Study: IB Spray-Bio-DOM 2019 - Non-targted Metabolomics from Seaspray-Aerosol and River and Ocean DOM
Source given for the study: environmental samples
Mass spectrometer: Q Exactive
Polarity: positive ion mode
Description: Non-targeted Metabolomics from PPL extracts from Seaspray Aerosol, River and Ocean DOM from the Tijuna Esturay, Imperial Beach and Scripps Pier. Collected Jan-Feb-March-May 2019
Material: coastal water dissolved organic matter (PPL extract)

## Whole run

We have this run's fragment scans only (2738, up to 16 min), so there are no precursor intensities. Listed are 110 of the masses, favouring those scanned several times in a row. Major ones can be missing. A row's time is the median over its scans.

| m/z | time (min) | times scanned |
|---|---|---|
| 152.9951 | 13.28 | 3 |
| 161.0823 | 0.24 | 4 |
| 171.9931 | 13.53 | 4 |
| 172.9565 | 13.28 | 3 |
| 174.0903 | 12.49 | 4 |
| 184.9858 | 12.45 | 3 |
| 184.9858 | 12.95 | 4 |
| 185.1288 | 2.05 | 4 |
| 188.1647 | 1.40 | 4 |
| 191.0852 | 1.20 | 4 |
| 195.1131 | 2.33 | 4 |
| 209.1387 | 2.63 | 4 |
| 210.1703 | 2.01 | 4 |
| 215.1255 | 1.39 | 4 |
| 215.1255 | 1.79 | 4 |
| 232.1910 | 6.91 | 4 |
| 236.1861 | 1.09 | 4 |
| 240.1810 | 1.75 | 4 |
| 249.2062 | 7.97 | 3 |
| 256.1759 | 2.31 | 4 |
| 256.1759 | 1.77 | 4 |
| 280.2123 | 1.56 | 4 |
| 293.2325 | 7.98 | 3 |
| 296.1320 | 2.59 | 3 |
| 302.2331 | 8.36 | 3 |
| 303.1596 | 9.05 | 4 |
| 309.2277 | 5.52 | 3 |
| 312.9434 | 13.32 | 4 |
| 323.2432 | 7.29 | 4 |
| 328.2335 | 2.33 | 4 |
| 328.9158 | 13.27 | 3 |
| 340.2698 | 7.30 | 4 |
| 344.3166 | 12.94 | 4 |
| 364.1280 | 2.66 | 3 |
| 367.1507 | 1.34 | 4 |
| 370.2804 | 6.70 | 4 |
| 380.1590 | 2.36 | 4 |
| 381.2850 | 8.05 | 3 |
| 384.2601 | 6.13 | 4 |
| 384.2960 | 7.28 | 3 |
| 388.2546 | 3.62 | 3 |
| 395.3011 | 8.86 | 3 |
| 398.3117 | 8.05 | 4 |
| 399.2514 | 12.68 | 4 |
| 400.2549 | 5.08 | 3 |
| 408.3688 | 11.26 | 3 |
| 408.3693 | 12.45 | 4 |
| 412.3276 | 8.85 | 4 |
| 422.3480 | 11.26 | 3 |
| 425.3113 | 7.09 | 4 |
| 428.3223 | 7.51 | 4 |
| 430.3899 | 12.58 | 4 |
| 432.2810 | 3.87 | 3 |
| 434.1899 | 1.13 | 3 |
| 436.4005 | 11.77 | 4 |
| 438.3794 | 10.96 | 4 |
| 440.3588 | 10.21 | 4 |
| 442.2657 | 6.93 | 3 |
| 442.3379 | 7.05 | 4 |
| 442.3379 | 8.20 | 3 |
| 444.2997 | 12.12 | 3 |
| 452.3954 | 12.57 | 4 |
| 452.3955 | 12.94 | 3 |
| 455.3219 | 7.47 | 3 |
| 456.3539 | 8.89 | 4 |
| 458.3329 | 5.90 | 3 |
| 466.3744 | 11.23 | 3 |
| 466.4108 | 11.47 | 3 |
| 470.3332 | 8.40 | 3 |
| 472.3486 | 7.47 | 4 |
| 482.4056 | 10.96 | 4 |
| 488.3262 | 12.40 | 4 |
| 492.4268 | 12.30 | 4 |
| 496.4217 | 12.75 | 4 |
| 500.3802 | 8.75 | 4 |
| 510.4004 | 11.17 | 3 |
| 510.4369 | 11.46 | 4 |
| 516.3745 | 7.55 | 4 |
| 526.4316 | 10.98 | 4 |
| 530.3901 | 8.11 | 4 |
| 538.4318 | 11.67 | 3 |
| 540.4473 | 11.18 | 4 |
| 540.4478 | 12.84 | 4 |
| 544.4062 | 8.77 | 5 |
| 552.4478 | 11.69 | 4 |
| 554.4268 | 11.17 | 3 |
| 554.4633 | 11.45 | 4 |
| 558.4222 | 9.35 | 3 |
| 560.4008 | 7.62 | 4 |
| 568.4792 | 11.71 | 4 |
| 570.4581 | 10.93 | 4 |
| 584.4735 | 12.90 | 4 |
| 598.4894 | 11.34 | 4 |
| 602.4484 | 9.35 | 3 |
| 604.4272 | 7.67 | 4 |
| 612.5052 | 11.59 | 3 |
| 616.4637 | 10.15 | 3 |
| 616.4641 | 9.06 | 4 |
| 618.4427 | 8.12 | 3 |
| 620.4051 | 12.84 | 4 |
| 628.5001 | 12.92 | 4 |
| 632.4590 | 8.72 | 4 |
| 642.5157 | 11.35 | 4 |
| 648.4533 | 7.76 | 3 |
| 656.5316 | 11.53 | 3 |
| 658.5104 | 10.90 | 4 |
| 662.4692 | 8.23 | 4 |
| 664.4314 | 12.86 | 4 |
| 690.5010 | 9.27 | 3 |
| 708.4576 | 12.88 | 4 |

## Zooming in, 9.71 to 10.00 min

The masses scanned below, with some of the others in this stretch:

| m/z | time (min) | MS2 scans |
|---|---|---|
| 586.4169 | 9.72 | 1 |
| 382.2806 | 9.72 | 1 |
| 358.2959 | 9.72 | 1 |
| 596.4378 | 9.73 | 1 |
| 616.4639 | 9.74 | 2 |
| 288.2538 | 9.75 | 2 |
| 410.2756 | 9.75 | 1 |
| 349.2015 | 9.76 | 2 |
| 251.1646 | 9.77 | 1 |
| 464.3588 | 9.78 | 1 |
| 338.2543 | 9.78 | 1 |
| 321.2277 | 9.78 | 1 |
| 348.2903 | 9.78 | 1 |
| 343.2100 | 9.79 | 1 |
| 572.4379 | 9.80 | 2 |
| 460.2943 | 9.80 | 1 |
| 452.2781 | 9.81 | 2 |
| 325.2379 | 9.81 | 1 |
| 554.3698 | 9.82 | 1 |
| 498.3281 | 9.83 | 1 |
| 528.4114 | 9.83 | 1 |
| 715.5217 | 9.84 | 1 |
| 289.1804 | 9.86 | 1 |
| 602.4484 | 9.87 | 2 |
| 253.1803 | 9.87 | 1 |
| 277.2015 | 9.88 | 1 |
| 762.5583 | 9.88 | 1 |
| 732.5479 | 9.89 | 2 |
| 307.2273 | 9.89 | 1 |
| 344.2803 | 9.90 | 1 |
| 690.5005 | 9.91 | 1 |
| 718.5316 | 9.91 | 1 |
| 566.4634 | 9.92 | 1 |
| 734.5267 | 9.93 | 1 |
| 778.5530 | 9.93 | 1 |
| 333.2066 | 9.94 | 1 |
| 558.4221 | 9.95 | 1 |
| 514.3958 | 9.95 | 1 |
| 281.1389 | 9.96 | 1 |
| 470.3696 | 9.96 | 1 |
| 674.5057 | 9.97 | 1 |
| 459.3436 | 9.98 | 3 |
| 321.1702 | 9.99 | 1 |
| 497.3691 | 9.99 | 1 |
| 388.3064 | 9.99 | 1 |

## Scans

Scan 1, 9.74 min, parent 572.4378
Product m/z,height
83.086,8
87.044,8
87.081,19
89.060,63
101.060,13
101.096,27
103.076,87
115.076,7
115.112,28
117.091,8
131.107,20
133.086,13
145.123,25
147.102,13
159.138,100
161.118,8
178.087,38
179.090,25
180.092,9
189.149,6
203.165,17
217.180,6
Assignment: Tentative composition C28H62NO10+. Confidence 0.81.
Fragment ions: 217.180: C12H25O3+ | 203.165: C11H23O3+ | 189.149: C10H21O3+ | 178.087: C10H12NO2+ | 161.118: C8H17O3+ | 159.138: C9H19O2+ | 147.102: C7H15O3+ | 145.123: C8H17O2+ | 131.107: C7H15O2+ | 117.091: C6H13O2+ | 115.112: C7H15O+ | 115.076: C6H11O2+ | 103.076: C5H11O2+ | 101.096: C6H13O+ | 101.060: C5H9O2+ | 89.060: C4H9O2+ | 87.081: C5H11O+ | 87.044: C4H7O2+ | 83.086: C6H11+

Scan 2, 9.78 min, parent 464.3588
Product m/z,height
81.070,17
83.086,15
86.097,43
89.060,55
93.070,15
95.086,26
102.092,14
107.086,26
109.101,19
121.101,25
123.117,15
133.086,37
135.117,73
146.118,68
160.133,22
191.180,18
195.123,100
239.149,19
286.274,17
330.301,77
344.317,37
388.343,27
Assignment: Tentative composition C24H50NO7+. Confidence 0.87.
Fragment ions: 388.343: C22H46NO4+ | 344.317: C20H42NO3+ | 330.301: C19H40NO3+ | 286.274: C17H36NO2+ | 239.149: C10H23O6+ | 195.123: C8H19O5+ | 191.180: C14H23+ | 160.133: C8H18NO2+ | 146.118: C7H16NO2+ | 135.117: C10H15+ | 123.117: C9H15+ | 121.101: C9H13+ | 109.101: C8H13+ | 107.086: C8H11+ | 102.092: C5H12NO+ | 95.086: C7H11+ | 93.070: C7H9+ | 86.097: C5H12N+ | 83.086: C6H11+ | 81.070: C6H9+

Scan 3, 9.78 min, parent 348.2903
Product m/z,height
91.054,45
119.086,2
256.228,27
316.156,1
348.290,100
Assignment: The ion is C22H38NO2+. Confidence 0.99.
Fragment ions: 348.290: C22H38NO2+ (precursor) | 256.228: C15H30NO2+ | 119.086: C9H11+ | 91.054: C7H7+

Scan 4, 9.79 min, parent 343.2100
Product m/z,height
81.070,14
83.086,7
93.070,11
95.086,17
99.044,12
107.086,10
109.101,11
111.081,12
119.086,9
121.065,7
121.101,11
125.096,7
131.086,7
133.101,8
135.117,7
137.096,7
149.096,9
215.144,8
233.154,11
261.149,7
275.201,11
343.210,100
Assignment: Likely formula C16H32O6 ([M+Na]+, ion C16H32NaO6+). This ion alone may not settle the call. Confidence 0.91.
Fragment ions: 343.210: C16H32NaO6+ (precursor) | 233.154: C15H21O2+ | 215.144: C15H19O+ | 149.096: C10H13O+ | 137.096: C9H13O+ | 135.117: C10H15+ | 131.086: C10H11+ | 125.096: C8H13O+ | 121.101: C9H13+ | 121.065: C8H9O+ | 119.086: C9H11+ | 111.081: C7H11O+ | 109.101: C8H13+ | 107.086: C8H11+ | 99.044: C5H7O2+ | 95.086: C7H11+ | 93.070: C7H9+ | 83.086: C6H11+ | 81.070: C6H9+

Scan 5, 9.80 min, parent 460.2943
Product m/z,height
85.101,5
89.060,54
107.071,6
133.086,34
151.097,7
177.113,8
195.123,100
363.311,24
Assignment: Likely CCCCCCCCCCCCOCCOCCOCCOCCOS(=O)(=O)O or a close isomer (C20H42O8S, [M+NH4]+). Confidence 0.74. Likely class: Organic sulfuric acids and derivatives.
Fragment ions: 363.311: C20H43O5+ | 195.123: C8H19O5+ | 177.113: C8H17O4+ | 151.097: C6H15O4+ | 107.071: C4H11O3+ | 89.060: C4H9O2+ | 85.101: C6H13+

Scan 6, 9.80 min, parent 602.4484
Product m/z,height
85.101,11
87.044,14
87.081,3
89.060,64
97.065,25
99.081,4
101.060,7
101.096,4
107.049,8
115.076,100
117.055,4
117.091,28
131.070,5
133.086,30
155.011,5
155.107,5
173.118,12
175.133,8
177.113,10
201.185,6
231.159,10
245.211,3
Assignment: Tentative composition C29H64NO11+. Confidence 0.71.
Possible structures for C29H60O11 [M+NH4]+ (probability): 0.06 CC(O)COC(C)COC(C)COC(C)COC(C)COC(C)COC(C)COC(C)COC(C)COCCO (in silico) | 0.05 CC(CO)OCC(C)OCC(C)OCC(C)OCC(C)OCC(C)OCC(C)OCC(C)OCC(C)OCCO (in silico) | 0.04 CCOCC(O)COC(C)COC(C)COC(C)COC(C)COC(C)COC(C)COC(C)COC(C)CO | 0.03 CC(O)COC(C)COC(C)COC(C)COC(C)COC(C)COC(C)COC(C)COC(C)COC(C)O (in silico) | 0.82 other
Fragment ions: 231.159: C12H23O4+ | 201.185: C12H25O2+ | 177.113: C8H17O4+ | 175.133: C9H19O3+ | 173.118: C9H17O3+ | 155.107: C9H15O2+ | 131.070: C6H11O3+ | 117.091: C6H13O2+ | 115.076: C6H11O2+ | 107.049: C7H7O+ | 101.096: C6H13O+ | 101.060: C5H9O2+ | 99.081: C6H11O+ | 97.065: C6H9O+ | 89.060: C4H9O2+ | 87.044: C4H7O2+ | 85.101: C6H13+

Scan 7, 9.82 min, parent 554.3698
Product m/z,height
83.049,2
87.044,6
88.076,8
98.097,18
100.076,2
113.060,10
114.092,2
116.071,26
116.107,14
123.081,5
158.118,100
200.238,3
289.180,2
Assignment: The ion is C30H52NO8+. Confidence 0.98. Likely class: Organooxygen compounds.
Fragment ions: 158.118: C8H16NO2+ | 123.081: C8H11O+ | 116.107: C6H14NO+ | 116.071: C5H10NO2+ | 113.060: C6H9O2+ | 98.097: C6H12N+ | 88.076: C4H10NO+ | 87.044: C4H7O2+

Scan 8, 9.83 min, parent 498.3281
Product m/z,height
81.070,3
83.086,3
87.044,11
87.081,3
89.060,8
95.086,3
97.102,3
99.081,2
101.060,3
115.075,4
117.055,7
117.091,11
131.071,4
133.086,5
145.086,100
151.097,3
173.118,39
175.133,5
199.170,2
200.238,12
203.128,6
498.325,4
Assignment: Likely formula C23H44O10 ([M+NH4]+, ion C23H48NO10+). Confidence 0.80.
Fragment ions: 498.325: C23H48NO10+ (precursor) | 203.128: C10H19O4+ | 200.238: C13H30N+ | 175.133: C9H19O3+ | 173.118: C9H17O3+ | 145.086: C7H13O3+ | 131.071: C6H11O3+ | 117.091: C6H13O2+ | 117.055: C5H9O3+ | 115.075: C6H11O2+ | 89.060: C4H9O2+ | 87.044: C4H7O2+

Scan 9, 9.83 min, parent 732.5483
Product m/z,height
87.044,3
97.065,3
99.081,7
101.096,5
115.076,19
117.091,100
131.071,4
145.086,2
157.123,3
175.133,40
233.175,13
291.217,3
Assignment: [M+NH4]+ of C36H74O13, probably PPG (12), CC(O)COC(C)COC(C)COC(C)COC(C)COC(C)COC(C)COC(C)COC(C)COC(C)COC(C)COC(C)CO. Confidence 0.89. Likely class: Organooxygen compounds.
Possible structures for C36H74O13 [M+NH4]+ (probability): 0.89 PPG (12), CC(O)COC(C)COC(C)COC(C)COC(C)COC(C)COC(C)COC(C)COC(C)COC(C)COC(C)COC(C)CO | 0.11 other
Fragment ions: 233.175: C12H25O4+ | 175.133: C9H19O3+ | 117.091: C6H13O2+ | 115.076: C6H11O2+ | 101.096: C6H13O+ | 99.081: C6H11O+

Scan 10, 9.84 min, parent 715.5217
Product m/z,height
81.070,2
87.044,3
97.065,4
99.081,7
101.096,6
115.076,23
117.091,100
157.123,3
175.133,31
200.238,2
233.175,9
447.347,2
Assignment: Appears at about the same time as scan 9, and together they fit one molecule, C36H74O13, as [M+NH4]+ there and [M+H]+ here. [M+H]+ of C36H74O13; best candidate, uncertain: PPG (12), CC(O)COC(C)COC(C)COC(C)COC(C)COC(C)COC(C)COC(C)COC(C)COC(C)COC(C)COC(C)CO. Confidence 0.69.
Possible structures for C36H74O13 [M+H]+ (probability): 0.69 PPG (12), CC(O)COC(C)COC(C)COC(C)COC(C)COC(C)COC(C)COC(C)COC(C)COC(C)COC(C)COC(C)CO | 0.31 other
Fragment ions: 233.175: C12H25O4+ | 175.133: C9H19O3+ | 117.091: C6H13O2+ | 115.076: C6H11O2+ | 101.096: C6H13O+ | 99.081: C6H11O+ | 97.065: C6H9O+

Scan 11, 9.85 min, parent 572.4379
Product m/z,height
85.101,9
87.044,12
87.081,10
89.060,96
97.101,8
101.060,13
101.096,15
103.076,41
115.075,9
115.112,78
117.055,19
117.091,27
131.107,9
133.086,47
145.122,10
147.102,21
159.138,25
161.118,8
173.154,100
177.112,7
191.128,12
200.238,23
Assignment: Tentative composition C28H62NO10+. Confidence 0.81.
Fragment ions: 200.238: C13H30N+ | 191.128: C9H19O4+ | 177.112: C8H17O4+ | 173.154: C10H21O2+ | 161.118: C8H17O3+ | 159.138: C9H19O2+ | 147.102: C7H15O3+ | 145.122: C8H17O2+ | 131.107: C7H15O2+ | 117.091: C6H13O2+ | 117.055: C5H9O3+ | 115.112: C7H15O+ | 115.075: C6H11O2+ | 103.076: C5H11O2+ | 101.096: C6H13O+ | 101.060: C5H9O2+ | 97.101: C7H13+ | 89.060: C4H9O2+ | 87.081: C5H11O+ | 87.044: C4H7O2+ | 85.101: C6H13+

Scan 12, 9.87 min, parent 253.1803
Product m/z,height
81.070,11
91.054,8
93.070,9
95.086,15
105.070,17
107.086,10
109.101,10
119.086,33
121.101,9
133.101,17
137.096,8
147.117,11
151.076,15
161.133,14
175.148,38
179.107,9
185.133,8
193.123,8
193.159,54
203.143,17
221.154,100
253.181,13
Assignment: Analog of 3,4-Dimethyl-5-pentyl-2-furanpropanoic acid (CCCCCc1oc(CCC(=O)O)c(C)c1C); mass difference +14.0157, +CH2. (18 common, 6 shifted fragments) Formula C15H24O3, [M+H]+. Probably one more CH2 (methylated form or homolog); the site is not known. The link is tentative.
Fragment ions: 253.181: C15H25O3+ (precursor) | 221.154: C14H21O2+ | 203.143: C14H19O+ | 193.159: C13H21O+ | 179.107: C11H15O2+ | 175.148: C13H19+ | 161.133: C12H17+ | 151.076: C9H11O2+ | 147.117: C11H15+ | 137.096: C9H13O+ | 121.101: C9H13+ | 119.086: C9H11+ | 109.101: C8H13+ | 107.086: C8H11+ | 105.070: C8H9+ | 95.086: C7H11+ | 93.070: C7H9+ | 91.054: C7H7+ | 81.070: C6H9+

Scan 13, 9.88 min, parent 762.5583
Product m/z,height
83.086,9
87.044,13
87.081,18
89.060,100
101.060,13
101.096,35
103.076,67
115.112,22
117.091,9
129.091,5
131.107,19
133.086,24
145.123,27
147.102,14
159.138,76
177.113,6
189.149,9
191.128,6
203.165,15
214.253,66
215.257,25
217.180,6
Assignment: Tentative composition C37H80NO14+. Confidence 0.78.
Fragment ions: 217.180: C12H25O3+ | 214.253: C14H32N+ | 203.165: C11H23O3+ | 191.128: C9H19O4+ | 189.149: C10H21O3+ | 177.113: C8H17O4+ | 159.138: C9H19O2+ | 147.102: C7H15O3+ | 145.123: C8H17O2+ | 131.107: C7H15O2+ | 129.091: C7H13O2+ | 117.091: C6H13O2+ | 115.112: C7H15O+ | 103.076: C5H11O2+ | 101.096: C6H13O+ | 101.060: C5H9O2+ | 89.060: C4H9O2+ | 87.081: C5H11O+ | 87.044: C4H7O2+ | 83.086: C6H11+

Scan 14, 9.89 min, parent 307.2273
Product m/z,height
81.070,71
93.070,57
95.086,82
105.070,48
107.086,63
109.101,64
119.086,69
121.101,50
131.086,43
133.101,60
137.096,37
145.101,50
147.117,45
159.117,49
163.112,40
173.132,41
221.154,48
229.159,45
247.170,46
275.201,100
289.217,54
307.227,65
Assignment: The ion is C19H31O3+. Confidence 1.00.
Fragment ions: 307.227: C19H31O3+ (precursor) | 289.217: C19H29O2+ | 275.201: C18H27O2+ | 247.170: C16H23O2+ | 229.159: C16H21O+ | 221.154: C14H21O2+ | 173.132: C13H17+ | 163.112: C11H15O+ | 159.117: C12H15+ | 147.117: C11H15+ | 145.101: C11H13+ | 137.096: C9H13O+ | 131.086: C10H11+ | 121.101: C9H13+ | 119.086: C9H11+ | 109.101: C8H13+ | 107.086: C8H11+ | 105.070: C8H9+ | 95.086: C7H11+ | 93.070: C7H9+ | 81.070: C6H9+

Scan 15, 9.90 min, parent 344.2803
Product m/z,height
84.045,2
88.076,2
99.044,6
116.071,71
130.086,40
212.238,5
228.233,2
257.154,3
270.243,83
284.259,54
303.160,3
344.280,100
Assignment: The ion is C19H38NO4+. Confidence 1.00.
Fragment ions: 344.280: C19H38NO4+ (precursor) | 284.259: C17H34NO2+ | 270.243: C16H32NO2+ | 212.238: C14H30N+ | 130.086: C6H12NO2+ | 116.071: C5H10NO2+ | 99.044: C5H7O2+

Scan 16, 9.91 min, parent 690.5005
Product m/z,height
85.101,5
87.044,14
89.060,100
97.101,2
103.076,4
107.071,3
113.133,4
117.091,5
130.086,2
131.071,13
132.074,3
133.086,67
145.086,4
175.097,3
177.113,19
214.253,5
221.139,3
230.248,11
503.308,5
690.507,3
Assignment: Likely formula C33H68O13 ([M+NH4]+, ion C33H72NO13+). Confidence 0.94.
Possible structures for C33H68O13 [M+NH4]+ (probability): 0.53 CCCCCCCCCOCCOCCOCCOCCOCCOCCOCCOCCOCCOCCOCCOCCO | 0.47 other
Fragment ions: 690.507: C33H72NO13+ (precursor) | 503.308: C22H47O12+ | 230.248: C14H32NO+ | 214.253: C14H32N+ | 177.113: C8H17O4+ | 131.071: C6H11O3+ | 117.091: C6H13O2+ | 89.060: C4H9O2+ | 87.044: C4H7O2+ | 85.101: C6H13+

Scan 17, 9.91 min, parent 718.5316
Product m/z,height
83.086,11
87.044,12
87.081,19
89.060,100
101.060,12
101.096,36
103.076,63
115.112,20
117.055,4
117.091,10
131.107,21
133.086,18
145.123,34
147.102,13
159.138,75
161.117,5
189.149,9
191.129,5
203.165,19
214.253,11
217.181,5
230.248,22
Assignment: Tentative composition C35H76NO13+. Confidence 0.89.
Fragment ions: 230.248: C14H32NO+ | 217.181: C12H25O3+ | 214.253: C14H32N+ | 203.165: C11H23O3+ | 191.129: C9H19O4+ | 189.149: C10H21O3+ | 161.117: C8H17O3+ | 159.138: C9H19O2+ | 147.102: C7H15O3+ | 145.123: C8H17O2+ | 131.107: C7H15O2+ | 117.091: C6H13O2+ | 117.055: C5H9O3+ | 115.112: C7H15O+ | 103.076: C5H11O2+ | 101.096: C6H13O+ | 101.060: C5H9O2+ | 89.060: C4H9O2+ | 87.081: C5H11O+ | 87.044: C4H7O2+ | 83.086: C6H11+

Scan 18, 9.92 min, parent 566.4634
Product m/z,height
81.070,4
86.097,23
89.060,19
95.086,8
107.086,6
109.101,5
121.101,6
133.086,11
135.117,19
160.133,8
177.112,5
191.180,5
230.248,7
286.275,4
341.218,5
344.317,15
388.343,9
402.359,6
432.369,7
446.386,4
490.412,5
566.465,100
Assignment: Tentative composition C30H64NO8+. The call may need more than this one scan. Confidence 0.53.
Fragment ions: 566.465: C30H64NO8+ (precursor) | 490.412: C27H56NO6+ | 432.369: C24H50NO5+ | 402.359: C23H48NO4+ | 388.343: C22H46NO4+ | 344.317: C20H42NO3+ | 341.218: C15H33O8+ | 286.275: C17H36NO2+ | 230.248: C14H32NO+ | 191.180: C14H23+ | 160.133: C8H18NO2+ | 135.117: C10H15+ | 121.101: C9H13+ | 109.101: C8H13+ | 107.086: C8H11+ | 95.086: C7H11+ | 81.070: C6H9+

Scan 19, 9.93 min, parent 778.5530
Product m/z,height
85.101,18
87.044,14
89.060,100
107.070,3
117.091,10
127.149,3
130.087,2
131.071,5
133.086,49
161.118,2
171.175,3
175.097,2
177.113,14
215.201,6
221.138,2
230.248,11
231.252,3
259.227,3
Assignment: Tentatively CCCCCCCCCOCCOCCOCCOCCOCCOCCOCCOCCOCCOCCOCCOCCOCCOCCO or a related isomer (C37H76O15, [M+NH4]+). Confidence 0.51.
Possible structures for C37H76O15 [M+NH4]+ (probability): 0.38 CCCCCCCCCOCCOCCOCCOCCOCCOCCOCCOCCOCCOCCOCCOCCOCCOCCO | 0.62 other
Fragment ions: 230.248: C14H32NO+ | 215.201: C13H27O2+ | 177.113: C8H17O4+ | 131.071: C6H11O3+ | 117.091: C6H13O2+ | 89.060: C4H9O2+ | 87.044: C4H7O2+ | 85.101: C6H13+

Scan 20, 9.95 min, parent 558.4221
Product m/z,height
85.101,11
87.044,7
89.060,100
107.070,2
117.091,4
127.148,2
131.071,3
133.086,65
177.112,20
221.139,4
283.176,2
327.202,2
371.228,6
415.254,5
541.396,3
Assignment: [M+NH4]+ of C27H56O10; best candidate, uncertain: CCCCCCCCCOCCOCCOCCOCCOCCOCCOCCOCCOCCO. Confidence 0.70.
Possible structures for C27H56O10 [M+NH4]+ (probability): 0.70 CCCCCCCCCOCCOCCOCCOCCOCCOCCOCCOCCOCCO | 0.30 other
Fragment ions: 415.254: C18H39O10+ | 371.228: C16H35O9+ | 177.112: C8H17O4+ | 117.091: C6H13O2+ | 89.060: C4H9O2+ | 87.044: C4H7O2+ | 85.101: C6H13+

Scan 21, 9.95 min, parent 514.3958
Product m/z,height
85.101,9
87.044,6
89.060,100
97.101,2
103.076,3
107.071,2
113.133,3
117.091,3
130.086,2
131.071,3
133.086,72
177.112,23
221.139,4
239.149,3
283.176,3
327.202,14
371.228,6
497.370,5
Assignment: [M+NH4]+ of C25H52O9; best candidate, uncertain: CCCCCCCCCOCCOCCOCCOCCOCCOCCOCCOCCO. Confidence 0.64.
Possible structures for C25H52O9 [M+NH4]+ (probability): 0.64 CCCCCCCCCOCCOCCOCCOCCOCCOCCOCCOCCO | 0.36 other
Fragment ions: 497.370: C25H53O9+ | 371.228: C16H35O9+ | 327.202: C14H31O8+ | 221.139: C10H21O5+ | 177.112: C8H17O4+ | 89.060: C4H9O2+ | 87.044: C4H7O2+ | 85.101: C6H13+

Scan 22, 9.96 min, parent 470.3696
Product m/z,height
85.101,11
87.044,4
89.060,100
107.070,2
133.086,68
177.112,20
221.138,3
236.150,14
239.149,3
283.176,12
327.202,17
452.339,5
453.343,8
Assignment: [M+NH4]+ of C23H48O8; best candidate, uncertain: CCCCCCCCCOCCOCCOCCOCCOCCOCCOCCO. Confidence 0.61. Likely class: Organooxygen compounds.
Possible structures for C23H48O8 [M+NH4]+ (probability): 0.61 CCCCCCCCCOCCOCCOCCOCCOCCOCCOCCO | 0.39 other
Fragment ions: 453.343: C23H49O8+ | 327.202: C14H31O8+ | 283.176: C12H27O7+ | 236.150: C10H22NO5+ | 177.112: C8H17O4+ | 89.060: C4H9O2+ | 87.044: C4H7O2+ | 85.101: C6H13+

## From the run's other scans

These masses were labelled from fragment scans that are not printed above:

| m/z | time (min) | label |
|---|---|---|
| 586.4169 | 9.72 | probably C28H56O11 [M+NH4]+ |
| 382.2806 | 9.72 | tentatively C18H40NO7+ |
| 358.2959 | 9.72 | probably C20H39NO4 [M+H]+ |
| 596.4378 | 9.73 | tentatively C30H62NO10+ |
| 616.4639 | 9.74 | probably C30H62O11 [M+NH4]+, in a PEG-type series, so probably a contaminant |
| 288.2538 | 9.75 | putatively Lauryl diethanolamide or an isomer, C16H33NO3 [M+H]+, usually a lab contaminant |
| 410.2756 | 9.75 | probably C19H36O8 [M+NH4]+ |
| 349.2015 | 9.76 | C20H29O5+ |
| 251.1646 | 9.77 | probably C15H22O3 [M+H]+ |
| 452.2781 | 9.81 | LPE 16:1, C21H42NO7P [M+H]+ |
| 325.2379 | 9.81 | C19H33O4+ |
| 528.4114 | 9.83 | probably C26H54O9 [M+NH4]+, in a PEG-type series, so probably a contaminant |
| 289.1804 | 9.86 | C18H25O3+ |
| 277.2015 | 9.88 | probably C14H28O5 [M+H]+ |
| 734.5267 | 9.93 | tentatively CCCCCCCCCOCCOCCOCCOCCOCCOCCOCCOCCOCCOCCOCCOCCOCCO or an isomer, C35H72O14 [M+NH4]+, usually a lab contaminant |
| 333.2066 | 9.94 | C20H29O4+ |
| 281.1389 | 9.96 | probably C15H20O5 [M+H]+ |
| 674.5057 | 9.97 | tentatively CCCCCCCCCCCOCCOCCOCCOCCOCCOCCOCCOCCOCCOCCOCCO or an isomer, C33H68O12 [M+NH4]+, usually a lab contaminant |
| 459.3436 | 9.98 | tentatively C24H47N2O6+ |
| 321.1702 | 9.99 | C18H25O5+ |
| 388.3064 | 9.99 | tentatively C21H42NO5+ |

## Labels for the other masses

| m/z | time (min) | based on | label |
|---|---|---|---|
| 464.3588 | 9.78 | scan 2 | tentatively C24H50NO7+ |
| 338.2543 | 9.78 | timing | probably [M+NH4]+ of the molecule that gives 343.2100 (C16H32O6) |
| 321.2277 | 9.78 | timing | probably [M+H]+ of the molecule that gives 343.2100 (C16H32O6) |
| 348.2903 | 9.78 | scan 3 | C22H38NO2+ |
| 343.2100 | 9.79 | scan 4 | probably C16H32O6 [M+Na]+ |
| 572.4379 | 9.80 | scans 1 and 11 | tentatively C28H62NO10+, in a PEG-type series, so probably a contaminant |
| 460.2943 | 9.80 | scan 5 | likely CCCCCCCCCCCCOCCOCCOCCOCCOS(=O)(=O)O or an isomer, C20H42O8S [M+NH4]+, usually a lab contaminant |
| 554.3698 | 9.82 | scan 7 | C30H52NO8+ |
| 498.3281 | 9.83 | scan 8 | probably C23H44O10 [M+NH4]+ |
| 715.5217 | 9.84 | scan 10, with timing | probably [M+H]+ of the molecule that gives 732.5479 (likely PPG (12)), usually a lab contaminant |
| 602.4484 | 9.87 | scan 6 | tentatively C29H64NO11+, in a PEG-type series, so probably a contaminant |
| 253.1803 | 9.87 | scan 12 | probably C15H24O3 [M+H]+ |
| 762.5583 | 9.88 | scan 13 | tentatively C37H80NO14+, in a PEG-type series, so probably a contaminant |
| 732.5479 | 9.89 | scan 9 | likely PPG (12), C36H74O13 [M+NH4]+, usually a lab contaminant |
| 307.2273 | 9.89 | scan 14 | C19H31O3+ |
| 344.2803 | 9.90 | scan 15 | C19H38NO4+ |
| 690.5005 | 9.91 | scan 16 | probably C33H68O13 [M+NH4]+ |
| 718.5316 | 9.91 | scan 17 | tentatively C35H76NO13+, in a PEG-type series, so probably a contaminant |
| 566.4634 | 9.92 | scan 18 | tentatively C30H64NO8+ |
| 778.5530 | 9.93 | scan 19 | tentatively CCCCCCCCCOCCOCCOCCOCCOCCOCCOCCOCCOCCOCCOCCOCCOCCOCCO or an isomer, C37H76O15 [M+NH4]+, usually a lab contaminant |
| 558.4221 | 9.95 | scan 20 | tentatively CCCCCCCCCOCCOCCOCCOCCOCCOCCOCCOCCOCCO, C27H56O10 [M+NH4]+, usually a lab contaminant |
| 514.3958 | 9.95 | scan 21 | tentatively CCCCCCCCCOCCOCCOCCOCCOCCOCCOCCOCCO, C25H52O9 [M+NH4]+, usually a lab contaminant |
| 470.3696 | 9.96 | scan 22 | tentatively CCCCCCCCCOCCOCCOCCOCCOCCOCCOCCO, C23H48O8 [M+NH4]+, usually a lab contaminant |
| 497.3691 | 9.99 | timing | probably [M+H]+ of the molecule that gives 514.3958 (tentatively CCCCCCCCCOCCOCCOCCOCCOCCOCCOCCOCCO), usually a lab contaminant |

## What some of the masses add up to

- At 9.79 min, 3 masses probably come from one molecule, C16H32O6: 343.2100 [M+Na]+, 321.2277 [M+H]+ and 338.2543 [M+NH4]+.
- At 9.89 min, 2 masses probably come from one molecule, likely PPG (12) (C36H74O13), usually a lab contaminant: 732.5479 [M+NH4]+ and 715.5217 [M+H]+.
- At 9.95 min, 2 masses probably come from one molecule, tentatively CCCCCCCCCOCCOCCOCCOCCOCCOCCOCCOCCO (C25H52O9), usually a lab contaminant: 514.3958 [M+NH4]+ and 497.3691 [M+H]+.